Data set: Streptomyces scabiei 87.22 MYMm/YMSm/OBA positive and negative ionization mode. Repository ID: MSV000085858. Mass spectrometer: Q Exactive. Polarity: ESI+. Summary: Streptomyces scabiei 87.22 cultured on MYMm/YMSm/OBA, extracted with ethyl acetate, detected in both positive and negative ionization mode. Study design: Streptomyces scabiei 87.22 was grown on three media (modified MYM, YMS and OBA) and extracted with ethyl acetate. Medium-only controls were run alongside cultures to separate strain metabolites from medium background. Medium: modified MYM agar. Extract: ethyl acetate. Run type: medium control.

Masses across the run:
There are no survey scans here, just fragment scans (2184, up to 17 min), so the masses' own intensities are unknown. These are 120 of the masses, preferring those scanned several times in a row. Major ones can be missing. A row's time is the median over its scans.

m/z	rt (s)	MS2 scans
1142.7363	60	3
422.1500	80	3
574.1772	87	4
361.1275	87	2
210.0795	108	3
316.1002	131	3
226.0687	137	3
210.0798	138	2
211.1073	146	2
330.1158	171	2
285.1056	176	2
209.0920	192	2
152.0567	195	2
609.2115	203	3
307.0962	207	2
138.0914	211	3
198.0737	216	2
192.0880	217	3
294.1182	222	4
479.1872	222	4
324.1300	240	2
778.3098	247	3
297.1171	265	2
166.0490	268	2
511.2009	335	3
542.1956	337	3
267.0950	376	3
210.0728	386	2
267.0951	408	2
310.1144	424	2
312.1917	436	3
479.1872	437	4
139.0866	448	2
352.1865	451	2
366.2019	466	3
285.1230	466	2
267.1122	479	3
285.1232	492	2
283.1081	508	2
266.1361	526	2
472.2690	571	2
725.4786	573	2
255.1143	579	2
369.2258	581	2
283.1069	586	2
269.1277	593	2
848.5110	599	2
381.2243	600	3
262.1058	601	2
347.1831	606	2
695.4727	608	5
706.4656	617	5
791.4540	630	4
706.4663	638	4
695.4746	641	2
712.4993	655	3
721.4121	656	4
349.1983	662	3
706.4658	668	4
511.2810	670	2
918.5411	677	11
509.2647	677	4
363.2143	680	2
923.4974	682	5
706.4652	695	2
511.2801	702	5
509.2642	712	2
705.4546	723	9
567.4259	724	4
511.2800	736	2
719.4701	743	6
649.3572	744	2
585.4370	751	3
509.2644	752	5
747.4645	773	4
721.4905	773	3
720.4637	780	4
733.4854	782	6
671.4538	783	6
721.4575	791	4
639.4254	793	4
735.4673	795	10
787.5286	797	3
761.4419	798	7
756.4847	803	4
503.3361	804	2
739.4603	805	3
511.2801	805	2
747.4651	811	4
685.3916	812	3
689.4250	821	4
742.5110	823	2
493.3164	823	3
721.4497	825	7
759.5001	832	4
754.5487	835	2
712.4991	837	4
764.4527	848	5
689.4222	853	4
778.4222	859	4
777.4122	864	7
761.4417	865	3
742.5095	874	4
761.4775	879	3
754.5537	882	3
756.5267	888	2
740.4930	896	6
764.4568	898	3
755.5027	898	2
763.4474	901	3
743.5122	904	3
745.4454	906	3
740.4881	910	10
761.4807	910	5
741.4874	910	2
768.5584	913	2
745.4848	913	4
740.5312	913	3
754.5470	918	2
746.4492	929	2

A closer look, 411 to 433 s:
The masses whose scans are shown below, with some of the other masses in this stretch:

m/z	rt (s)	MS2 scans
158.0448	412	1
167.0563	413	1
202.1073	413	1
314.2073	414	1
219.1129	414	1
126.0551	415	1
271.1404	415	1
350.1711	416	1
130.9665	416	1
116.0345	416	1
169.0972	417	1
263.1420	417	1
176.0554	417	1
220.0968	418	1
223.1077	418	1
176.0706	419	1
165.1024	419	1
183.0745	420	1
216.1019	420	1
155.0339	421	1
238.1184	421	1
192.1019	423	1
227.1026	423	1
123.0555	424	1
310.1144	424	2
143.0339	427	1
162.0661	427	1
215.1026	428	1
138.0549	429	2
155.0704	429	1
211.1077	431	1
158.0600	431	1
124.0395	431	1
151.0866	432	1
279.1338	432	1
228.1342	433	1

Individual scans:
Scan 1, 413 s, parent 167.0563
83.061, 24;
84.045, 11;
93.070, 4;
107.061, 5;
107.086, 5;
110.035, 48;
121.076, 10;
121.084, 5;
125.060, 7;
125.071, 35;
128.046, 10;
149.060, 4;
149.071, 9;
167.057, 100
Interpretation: Likely formula C6H6N4O2 ([M+H]+, ion C6H7N4O2+). Estimated probability 0.97.
Annotated peaks: 83.061 = C4H7N2+ (C2N2O2 lost); 84.045 = C4H6NO+ (C2HN3O lost); 110.035 = C4H4N3O+ (C2H3NO lost); 128.046 = C4H6N3O2+ (C2HN lost); 167.057 = C6H7N4O2+ precursor
Structure candidates for C6H6N4O2 [M+H]+, most likely first: 1-Methylxanthine, Cn1c(=O)[nH]c2nc[nH]c2c1=O, p=0.13; 3-imino-5-methylpyrrolo[3,4-c]pyrazole-4,6-diol, Cn1c(O)c2c(c1O)C(=N)N=N2, p=0.03; not listed, p=0.84

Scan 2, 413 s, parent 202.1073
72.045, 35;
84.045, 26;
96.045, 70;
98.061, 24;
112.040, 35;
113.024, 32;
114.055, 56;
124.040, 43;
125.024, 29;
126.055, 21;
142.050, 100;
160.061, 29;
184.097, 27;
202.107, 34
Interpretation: Composition C9H16NO4+; not identified further. Estimated probability 1.00.
Annotated peaks: 72.045 = C3H6NO+; 84.045 = C4H6NO+; 96.045 = C5H6NO+; 98.061 = C5H8NO+; 112.040 = C5H6NO2+ (C4H10O2 lost); 113.024 = C5H5O3+ (C4H11NO lost); 114.055 = C5H8NO2+ (C4H8O2 lost); 124.040 = C6H6NO2+; 125.024 = C6H5O3+; 126.055 = C6H8NO2+ (C3H8O2 lost); 142.050 = C6H8NO3+ (C3H8O lost); 160.061 = C6H10NO4+ (C3H6 lost); 184.097 = C9H14NO3+ (H2O lost); 202.107 = C9H16NO4+ precursor

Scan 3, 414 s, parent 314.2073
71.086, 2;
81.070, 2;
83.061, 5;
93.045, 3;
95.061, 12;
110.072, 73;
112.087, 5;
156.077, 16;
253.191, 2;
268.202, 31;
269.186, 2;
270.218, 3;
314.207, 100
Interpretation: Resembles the [M+H]+ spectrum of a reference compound (CCCCCC(CC)NC(Cc1cnc[nH]1)C(=O)O, m/z 268.2020); the precursor differs by +CH2O2. So [M+H]+ of C15H27N3O4.
Annotated peaks: 71.086 = C5H11+; 83.061 = C4H7N2+; 93.045 = C5H5N2+; 95.061 = C5H7N2+; 110.072 = C5H8N3+; 112.087 = C5H10N3+; 156.077 = C6H10N3O2+; 268.202 = C14H26N3O2+ (CH2O2 lost); 270.218 = C14H28N3O2+ (CO2 lost); 314.207 = C15H28N3O4+ precursor

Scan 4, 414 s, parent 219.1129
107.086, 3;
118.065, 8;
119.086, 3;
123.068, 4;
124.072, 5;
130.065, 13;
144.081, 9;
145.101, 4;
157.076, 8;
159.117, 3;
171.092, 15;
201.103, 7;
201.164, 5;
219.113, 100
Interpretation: Best ion formula, uncertain: C12H15N2O2+. Estimated probability 0.70.
Annotated peaks: 107.086 = C8H11+; 118.065 = C8H8N+; 119.086 = C9H11+; 123.068 = C7H9NO+•; 130.065 = C9H8N+ (C3H7NO2 lost); 144.081 = C10H10N+ (C2H5NO2 lost); 145.101 = C11H13+ (CH2N2O2 lost); 157.076 = C10H9N2+ (C2H6O2 lost); 171.092 = C11H11N2+ (CH4O2 lost); 201.103 = C12H13N2O+ (H2O lost); 219.113 = C12H15N2O2+ precursor

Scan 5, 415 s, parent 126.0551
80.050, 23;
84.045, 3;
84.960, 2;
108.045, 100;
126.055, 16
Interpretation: Likely formula C6H7NO2 ([M+H]+, ion C6H8NO2+). Estimated probability 0.82.
Annotated peaks: 80.050 = C5H6N+ (CH2O2 lost); 108.045 = C6H6NO+ (H2O lost); 126.055 = C6H8NO2+ precursor

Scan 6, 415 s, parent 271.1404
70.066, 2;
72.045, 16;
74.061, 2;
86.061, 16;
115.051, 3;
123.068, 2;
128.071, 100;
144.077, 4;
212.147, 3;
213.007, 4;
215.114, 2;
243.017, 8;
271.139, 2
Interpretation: Best ion formula, uncertain: C11H19N4O4+. Estimated probability 0.83.
Annotated peaks: 72.045 = C3H6NO+; 86.061 = C4H8NO+; 128.071 = C6H10NO2+; 271.139 = C11H19N4O4+ precursor

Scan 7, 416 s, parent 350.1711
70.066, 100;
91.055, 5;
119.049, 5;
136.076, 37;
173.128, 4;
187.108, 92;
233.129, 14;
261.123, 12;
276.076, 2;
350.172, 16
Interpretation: Tentatively Tyr-Pro-Ala, CC(NC(=O)C1CCCN1C(=O)C(N)Cc1ccc(O)cc1)C(=O)O or a related isomer (C17H23N3O5, [M+H]+). Estimated probability 0.64.
Annotated peaks: 70.066 = C4H8N+; 91.055 = C7H7+; 119.049 = C8H7O+; 136.076 = C8H10NO+; 187.108 = C8H15N2O3+; 233.129 = C13H17N2O2+; 261.123 = C14H17N2O3+ (C3H7NO2 lost); 350.172 = C17H24N3O5+ precursor

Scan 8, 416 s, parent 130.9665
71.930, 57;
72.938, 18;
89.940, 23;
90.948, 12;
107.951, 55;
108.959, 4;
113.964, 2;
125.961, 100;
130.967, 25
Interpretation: Likely inorganic or metal-containing ion. Estimated probability 0.80.

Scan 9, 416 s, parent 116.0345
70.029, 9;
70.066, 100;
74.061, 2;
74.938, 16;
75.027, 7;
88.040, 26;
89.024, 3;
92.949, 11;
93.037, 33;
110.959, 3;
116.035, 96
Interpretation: Composition C4H6NO3+; not identified further. May be an in-source fragment. Some main peaks are unassigned, so the spectrum may be mixed.

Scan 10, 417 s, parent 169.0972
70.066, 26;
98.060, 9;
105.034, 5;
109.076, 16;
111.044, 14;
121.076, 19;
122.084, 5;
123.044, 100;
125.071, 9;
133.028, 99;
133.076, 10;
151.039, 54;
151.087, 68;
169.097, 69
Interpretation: Likely formula C8H12N2O2 ([M+H]+, ion C8H13N2O2+). Estimated probability 0.82.
Annotated peaks: 70.066 = C4H8N+ (C4H5NO2 lost); 98.060 = C5H8NO+ (C3H5NO lost); 105.034 = C7H5O+; 109.076 = C6H9N2+ (C2H4O2 lost); 111.044 = C6H7O2+ (C2H6N2 lost); 121.076 = C7H9N2+ (CH4O2 lost); 123.044 = C7H7O2+ (CH6N2 lost); 125.071 = C6H9N2O+ (C2H4O lost); 133.076 = C8H9N2+ (2 H2O lost); 151.087 = C8H11N2O+ (H2O lost); 169.097 = C8H13N2O2+ precursor

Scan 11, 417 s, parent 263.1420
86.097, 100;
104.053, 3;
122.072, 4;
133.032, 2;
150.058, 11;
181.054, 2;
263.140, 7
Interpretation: Likely formula C11H22N2O3S ([M+H]+, ion C11H23N2O3S+). Estimated probability 0.90.
Annotated peaks: 86.097 = C5H12N+; 150.058 = C5H12NO2S+; 263.140 = C11H23N2O3S+ precursor
Structure candidates for C11H22N2O3S [M+H]+, most likely first: Leu-met, CSCCC(NC(=O)C(N)CC(C)C)C(=O)O, p=0.17; H-Ile-Met-OH, CCC(C)C(N)C(=O)NC(CCSC)C(=O)O, p=0.07; not listed, p=0.76

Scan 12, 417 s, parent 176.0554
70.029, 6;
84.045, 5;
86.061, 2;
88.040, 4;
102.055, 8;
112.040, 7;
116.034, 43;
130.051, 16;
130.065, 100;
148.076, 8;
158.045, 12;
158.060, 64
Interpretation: Likely formula C6H9NO5 ([M+H]+, ion C6H10NO5+). Some main peaks are unassigned, so the spectrum may be mixed.

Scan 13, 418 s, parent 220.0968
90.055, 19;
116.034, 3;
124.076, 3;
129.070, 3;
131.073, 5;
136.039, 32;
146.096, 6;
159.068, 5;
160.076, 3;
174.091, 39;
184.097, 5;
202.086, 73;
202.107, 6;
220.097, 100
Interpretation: Composition C12H14NO3+; not identified further. Estimated probability 1.00.
Annotated peaks: 90.055 = C3H8NO2+; 116.034 = C4H6NO3+; 124.076 = C7H10NO+ (C5H4O2 lost); 129.070 = C10H9+ (C2H5NO3 lost); 136.039 = C7H6NO2+ (C5H8O lost); 146.096 = C10H12N+ (C2H2O3 lost); 160.076 = C10H10NO+ (C2H4O2 lost); 174.091 = C11H12NO+ (CH2O2 lost); 202.086 = C12H12NO2+ (H2O lost); 220.097 = C12H14NO3+ precursor

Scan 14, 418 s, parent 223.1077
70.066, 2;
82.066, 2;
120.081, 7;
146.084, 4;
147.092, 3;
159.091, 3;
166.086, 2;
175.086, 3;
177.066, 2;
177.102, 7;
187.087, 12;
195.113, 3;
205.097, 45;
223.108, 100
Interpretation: Likely formula C11H14N2O3 ([M+H]+, ion C11H15N2O3+). Estimated probability 0.85.
Annotated peaks: 70.066 = C4H8N+; 82.066 = C5H8N+; 120.081 = C8H10N+; 147.092 = C9H11N2+ (C2H4O3 lost); 159.091 = C10H11N2+ (CH2O2 + H2O lost); 166.086 = C9H12NO2+ (C2H3NO lost); 175.086 = C10H11N2O+ (CH4O2 lost); 177.066 = C9H9N2O2+ (C2H6O lost); 177.102 = C10H13N2O+ (CH2O2 lost); 187.087 = C11H11N2O+ (2 H2O lost); 195.113 = C10H15N2O2+ (CO lost); 205.097 = C11H13N2O2+ (H2O lost); 223.108 = C11H15N2O3+ precursor

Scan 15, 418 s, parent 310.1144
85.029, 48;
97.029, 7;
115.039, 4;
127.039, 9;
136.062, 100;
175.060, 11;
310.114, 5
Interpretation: Likely formula C12H15N5O5 ([M+H]+, ion C12H16N5O5+). Estimated probability 0.99.
Annotated peaks: 85.029 = C4H5O2+; 97.029 = C5H5O2+; 127.039 = C6H7O3+; 136.062 = C5H6N5+; 175.060 = C7H11O5+; 310.114 = C12H16N5O5+ precursor
Structure candidates for C12H15N5O5 [M+H]+, most likely first: CC(=O)OC1C(O)C(CO)OC1n1cnc2c(N)ncnc21, p=0.24; CC(=O)OC1C(CO)OC(n2cnc3c(N)ncnc32)C1O, p=0.16; not listed, p=0.60

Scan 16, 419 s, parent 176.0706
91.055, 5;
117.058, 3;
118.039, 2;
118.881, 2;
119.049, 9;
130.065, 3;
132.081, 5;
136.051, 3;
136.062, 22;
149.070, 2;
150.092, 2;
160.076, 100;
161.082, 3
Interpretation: Composition C10H10NO2+; not identified further.

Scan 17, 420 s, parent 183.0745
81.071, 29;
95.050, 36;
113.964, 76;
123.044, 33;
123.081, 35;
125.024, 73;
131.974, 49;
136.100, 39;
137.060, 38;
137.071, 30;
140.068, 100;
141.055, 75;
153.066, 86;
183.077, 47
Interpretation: Likely formula C8H10N2O3 ([M+H]+, ion C8H11N2O3+). Estimated probability 0.71.
Annotated peaks: 81.071 = C6H9+; 95.050 = C6H7O+ (C2H4N2O2 lost); 123.044 = C7H7O2+ (CH4N2O lost); 125.024 = C6H5O3+ (C2H6N2 lost); 137.071 = C7H9N2O+ (CH2O2 lost); 141.055 = C7H9O3+ (CH2N2 lost); 153.066 = C7H9N2O2+ (CH2O lost); 183.077 = C8H11N2O3+ precursor

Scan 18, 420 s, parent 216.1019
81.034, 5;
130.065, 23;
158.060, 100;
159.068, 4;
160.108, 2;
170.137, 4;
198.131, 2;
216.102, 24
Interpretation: Likely formula C13H13NO2 ([M+H]+, ion C13H14NO2+). Estimated probability 0.97.
Annotated peaks: 81.034 = C5H5O+; 130.065 = C9H8N+ (C4H6O2 lost); 158.060 = C10H8NO+ (C3H6O lost); 216.102 = C13H14NO2+ precursor

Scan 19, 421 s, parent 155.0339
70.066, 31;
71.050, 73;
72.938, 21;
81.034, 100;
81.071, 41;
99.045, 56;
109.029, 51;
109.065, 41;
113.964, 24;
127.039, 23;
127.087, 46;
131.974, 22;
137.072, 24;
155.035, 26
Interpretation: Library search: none. Formula: undetermined. Precursor loses CO to 127.039, CH2O2 to 109.029, C2H2O3 to 81.034. Low-mass fragments fit 127.039 C6H7O3+, 109.029 C6H5O2+, 99.045 C5H7O2+.

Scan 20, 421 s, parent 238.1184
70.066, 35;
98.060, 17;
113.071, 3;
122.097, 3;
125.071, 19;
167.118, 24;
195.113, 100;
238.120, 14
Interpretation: Composition C11H16N3O3+; not identified further. Estimated probability 0.91.
Annotated peaks: 70.066 = C4H8N+; 98.060 = C5H8NO+; 125.071 = C6H9N2O+; 167.118 = C9H15N2O+ (C2HNO2 lost); 195.113 = C10H15N2O2+ (HNCO lost); 238.120 = C11H16N3O3+ precursor

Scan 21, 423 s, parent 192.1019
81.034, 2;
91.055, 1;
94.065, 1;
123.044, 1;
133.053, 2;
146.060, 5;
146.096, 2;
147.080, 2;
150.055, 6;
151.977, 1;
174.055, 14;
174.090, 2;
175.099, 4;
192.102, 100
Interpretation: Composition C11H14NO2+; not identified further. Estimated probability 0.98.
Annotated peaks: 81.034 = C5H5O+; 91.055 = C7H7+; 94.065 = C6H8N+ (C5H6O2 lost); 123.044 = C7H7O2+ (C4H7N lost); 133.053 = C8H7NO+•; 146.060 = C9H8NO+ (C2H6O lost); 146.096 = C10H12N+ (CH2O2 lost); 147.080 = C10H11O+ (CH3NO lost); 150.055 = C8H8NO2+ (C3H6 lost); 175.099 = C11H13NO+•; 192.102 = C11H14NO2+ precursor

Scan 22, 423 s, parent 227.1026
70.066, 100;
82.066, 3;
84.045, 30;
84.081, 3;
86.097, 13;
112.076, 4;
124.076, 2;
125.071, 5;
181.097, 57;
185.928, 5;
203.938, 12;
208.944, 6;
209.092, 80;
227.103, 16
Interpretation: Tentatively Cyclo(Pro-Glu), O=C(O)CCC1NC(=O)C2CCCN2C1=O or a related isomer (C10H14N2O4, [M+H]+). Estimated probability 0.62.
Annotated peaks: 70.066 = C4H8N+; 84.045 = C4H6NO+; 86.097 = C5H12N+; 125.071 = C6H9N2O+; 181.097 = C9H13N2O2+ (CH2O2 lost); 209.092 = C10H13N2O3+ (H2O lost); 227.103 = C10H15N2O4+ precursor

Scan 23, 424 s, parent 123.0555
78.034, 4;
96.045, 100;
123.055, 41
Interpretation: Likely formula C6H6N2O ([M+H]+, ion C6H7N2O+). Estimated probability 0.99.
Annotated peaks: 96.045 = C5H6NO+ (HCN lost); 123.055 = C6H7N2O+ precursor
Structure candidates for C6H6N2O [M+H]+, most likely first: Nicotinamide, NC(=O)c1cccnc1, p=0.25; Picolinamide, NC(=O)c1ccccn1, p=0.11; not listed, p=0.64

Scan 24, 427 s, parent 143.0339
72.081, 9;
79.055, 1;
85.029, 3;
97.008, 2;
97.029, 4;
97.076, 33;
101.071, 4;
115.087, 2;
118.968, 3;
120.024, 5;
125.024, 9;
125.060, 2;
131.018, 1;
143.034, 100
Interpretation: Likely formula C6H6O4 ([M+H]+, ion C6H7O4+).

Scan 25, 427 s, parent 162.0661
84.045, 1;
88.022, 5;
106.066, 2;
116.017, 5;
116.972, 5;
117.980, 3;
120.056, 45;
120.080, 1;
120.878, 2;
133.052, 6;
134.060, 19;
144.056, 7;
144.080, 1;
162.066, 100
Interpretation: Likely formula C8H7N3O ([M+H]+, ion C8H8N3O+). Estimated probability 0.95.
Annotated peaks: 106.066 = C7H8N+ (CN2O lost); 120.056 = C6H6N3+ (C2H2O lost); 144.056 = C8H6N3+ (H2O lost); 162.066 = C8H8N3O+ precursor

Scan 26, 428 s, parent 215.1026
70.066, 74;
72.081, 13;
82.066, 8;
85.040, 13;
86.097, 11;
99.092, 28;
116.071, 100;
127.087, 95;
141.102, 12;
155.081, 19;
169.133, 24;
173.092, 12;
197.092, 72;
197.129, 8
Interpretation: Likely formula C9H14N2O4 ([M+H]+, ion C9H15N2O4+). Estimated probability 0.97.
Annotated peaks: 70.066 = C4H8N+; 72.081 = C4H10N+; 82.066 = C5H8N+; 85.040 = C3H5N2O+; 86.097 = C5H12N+; 99.092 = C5H11N2+; 116.071 = C5H10NO2+ (C4H5NO2 lost); 127.087 = C6H11N2O+ (C3H4O3 lost); 141.102 = C7H13N2O+ (C2H2O3 lost); 155.081 = C7H11N2O2+ (C2H4O2 lost); 173.092 = C7H13N2O3+ (C2H2O lost); 197.092 = C9H13N2O3+ (H2O lost)
Structure candidates for C9H14N2O4 [M+H]+, most likely first: 1-(2-acetamidoacetyl)pyrrolidine-2-carboxylic acid, CC(=O)NCC(=O)N1CCCC1C(=O)O, p=0.11; not listed, p=0.89

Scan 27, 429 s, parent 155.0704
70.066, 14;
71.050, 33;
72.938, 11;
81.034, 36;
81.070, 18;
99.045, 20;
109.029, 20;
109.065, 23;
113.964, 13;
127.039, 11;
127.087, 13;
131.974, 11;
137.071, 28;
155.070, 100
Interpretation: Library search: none. Formula: undetermined. Precursor loses C2H4 to 127.039, CH2O2 to 109.065, C2H6O to 109.029, C2H2O3 to 81.070. Low-mass fragments fit 127.039 C6H7O3+, 109.065 C7H9O+, 109.029 C6H5O2+, 99.045 C5H7O2+, 81.070 C6H9+.

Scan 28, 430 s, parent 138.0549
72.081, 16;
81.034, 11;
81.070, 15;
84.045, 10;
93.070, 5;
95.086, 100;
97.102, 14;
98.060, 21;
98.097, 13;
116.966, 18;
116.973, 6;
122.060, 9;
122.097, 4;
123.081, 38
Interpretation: Best ion formula, uncertain: C7H8NO2+. Some main peaks are unassigned, so the spectrum may be mixed.

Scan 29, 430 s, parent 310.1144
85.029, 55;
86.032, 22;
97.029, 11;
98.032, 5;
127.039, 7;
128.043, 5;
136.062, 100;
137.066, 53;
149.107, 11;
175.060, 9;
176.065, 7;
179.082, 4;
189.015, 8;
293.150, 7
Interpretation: Likely formula C12H15N5O5 ([M+H]+, ion C12H16N5O5+). Estimated probability 0.98.
Annotated peaks: 85.029 = C4H5O2+; 97.029 = C5H5O2+; 127.039 = C6H7O3+; 136.062 = C5H6N5+; 149.107 = C9H13N2+; 175.060 = C7H11O5+; 179.082 = C9H11N2O2+
Structure candidates for C12H15N5O5 [M+H]+, most likely first: CC(=O)OC1C(O)C(CO)OC1n1cnc2c(N)ncnc21, p=0.17; CC(=O)OC1C(CO)OC(n2cnc3c(N)ncnc32)C1O, p=0.14; not listed, p=0.69

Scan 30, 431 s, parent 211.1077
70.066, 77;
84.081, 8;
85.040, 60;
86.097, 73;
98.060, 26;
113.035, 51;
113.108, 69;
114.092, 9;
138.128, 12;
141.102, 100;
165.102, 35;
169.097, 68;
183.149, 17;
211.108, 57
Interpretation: Composition C10H15N2O3+; not identified further. Estimated probability 0.99.
Annotated peaks: 70.066 = C4H8N+; 84.081 = C5H10N+; 85.040 = C3H5N2O+; 86.097 = C5H12N+; 98.060 = C5H8NO+; 113.035 = C4H5N2O2+ (C6H10O lost); 113.108 = C6H13N2+ (C4H2O3 lost); 114.092 = C6H12NO+ (C4H3NO2 lost); 141.102 = C7H13N2O+ (C3H2O2 lost); 165.102 = C9H13N2O+ (CH2O2 lost); 169.097 = C8H13N2O2+ (C2H2O lost); 211.108 = C10H15N2O3+ precursor

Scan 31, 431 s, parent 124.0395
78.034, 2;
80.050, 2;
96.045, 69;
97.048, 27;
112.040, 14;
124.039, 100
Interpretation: Likely formula C6H5NO2 ([M+H]+, ion C6H6NO2+). Estimated probability 0.96.
Annotated peaks: 96.045 = C5H6NO+ (CO lost); 124.039 = C6H6NO2+ precursor

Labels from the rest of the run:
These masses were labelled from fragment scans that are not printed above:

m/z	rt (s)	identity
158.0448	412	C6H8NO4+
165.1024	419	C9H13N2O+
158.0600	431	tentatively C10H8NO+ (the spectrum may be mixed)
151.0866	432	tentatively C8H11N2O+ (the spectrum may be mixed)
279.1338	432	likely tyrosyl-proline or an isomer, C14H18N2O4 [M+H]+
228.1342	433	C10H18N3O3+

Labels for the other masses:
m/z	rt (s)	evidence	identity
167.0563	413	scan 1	probably C6H6N4O2 [M+H]+
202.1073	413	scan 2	C9H16NO4+
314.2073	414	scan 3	probably C15H27N3O4 [M+H]+
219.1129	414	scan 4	tentatively C12H15N2O2+
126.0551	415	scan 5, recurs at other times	probably C6H7NO2 [M+H]+ (perhaps background, or a peak's tail)
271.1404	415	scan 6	tentatively C11H19N4O4+
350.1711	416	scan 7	tentatively Tyr-Pro-Ala or an isomer, C17H23N3O5 [M+H]+
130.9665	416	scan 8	probably an inorganic or metal-containing ion
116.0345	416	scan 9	probably C4H6NO3+ (the spectrum may be mixed)
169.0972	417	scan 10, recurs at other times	probably C8H12N2O2 [M+H]+ (perhaps background, or a peak's tail)
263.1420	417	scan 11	probably C11H22N2O3S [M+H]+
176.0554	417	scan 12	probably C6H9NO5 [M+H]+ (the spectrum may be mixed)
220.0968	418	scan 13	C12H14NO3+
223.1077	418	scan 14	probably C11H14N2O3 [M+H]+
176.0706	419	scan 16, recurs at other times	probably C10H10NO2+ (perhaps background, or a peak's tail)
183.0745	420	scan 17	probably C8H10N2O3 [M+H]+
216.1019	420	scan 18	probably C13H13NO2 [M+H]+
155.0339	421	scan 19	unassigned
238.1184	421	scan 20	C11H16N3O3+
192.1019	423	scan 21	C11H14NO2+
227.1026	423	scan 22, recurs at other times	tentatively Cyclo(Pro-Glu) or an isomer, C10H14N2O4 [M+H]+ (perhaps background, or a peak's tail)
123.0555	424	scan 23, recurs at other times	probably C6H6N2O [M+H]+ (perhaps background, or a peak's tail)
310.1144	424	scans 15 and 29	probably C12H15N5O5 [M+H]+
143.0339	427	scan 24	probably C6H6O4 [M+H]+
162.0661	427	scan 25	probably C8H7N3O [M+H]+
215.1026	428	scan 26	probably C9H14N2O4 [M+H]+
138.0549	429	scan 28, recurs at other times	tentatively C7H8NO2+ (the spectrum may be mixed) (perhaps background, or a peak's tail)
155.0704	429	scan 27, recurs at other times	unassigned (perhaps background, or a peak's tail)
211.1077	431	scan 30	C10H15N2O3+
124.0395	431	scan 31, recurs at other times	probably C6H5NO2 [M+H]+ (perhaps background, or a peak's tail)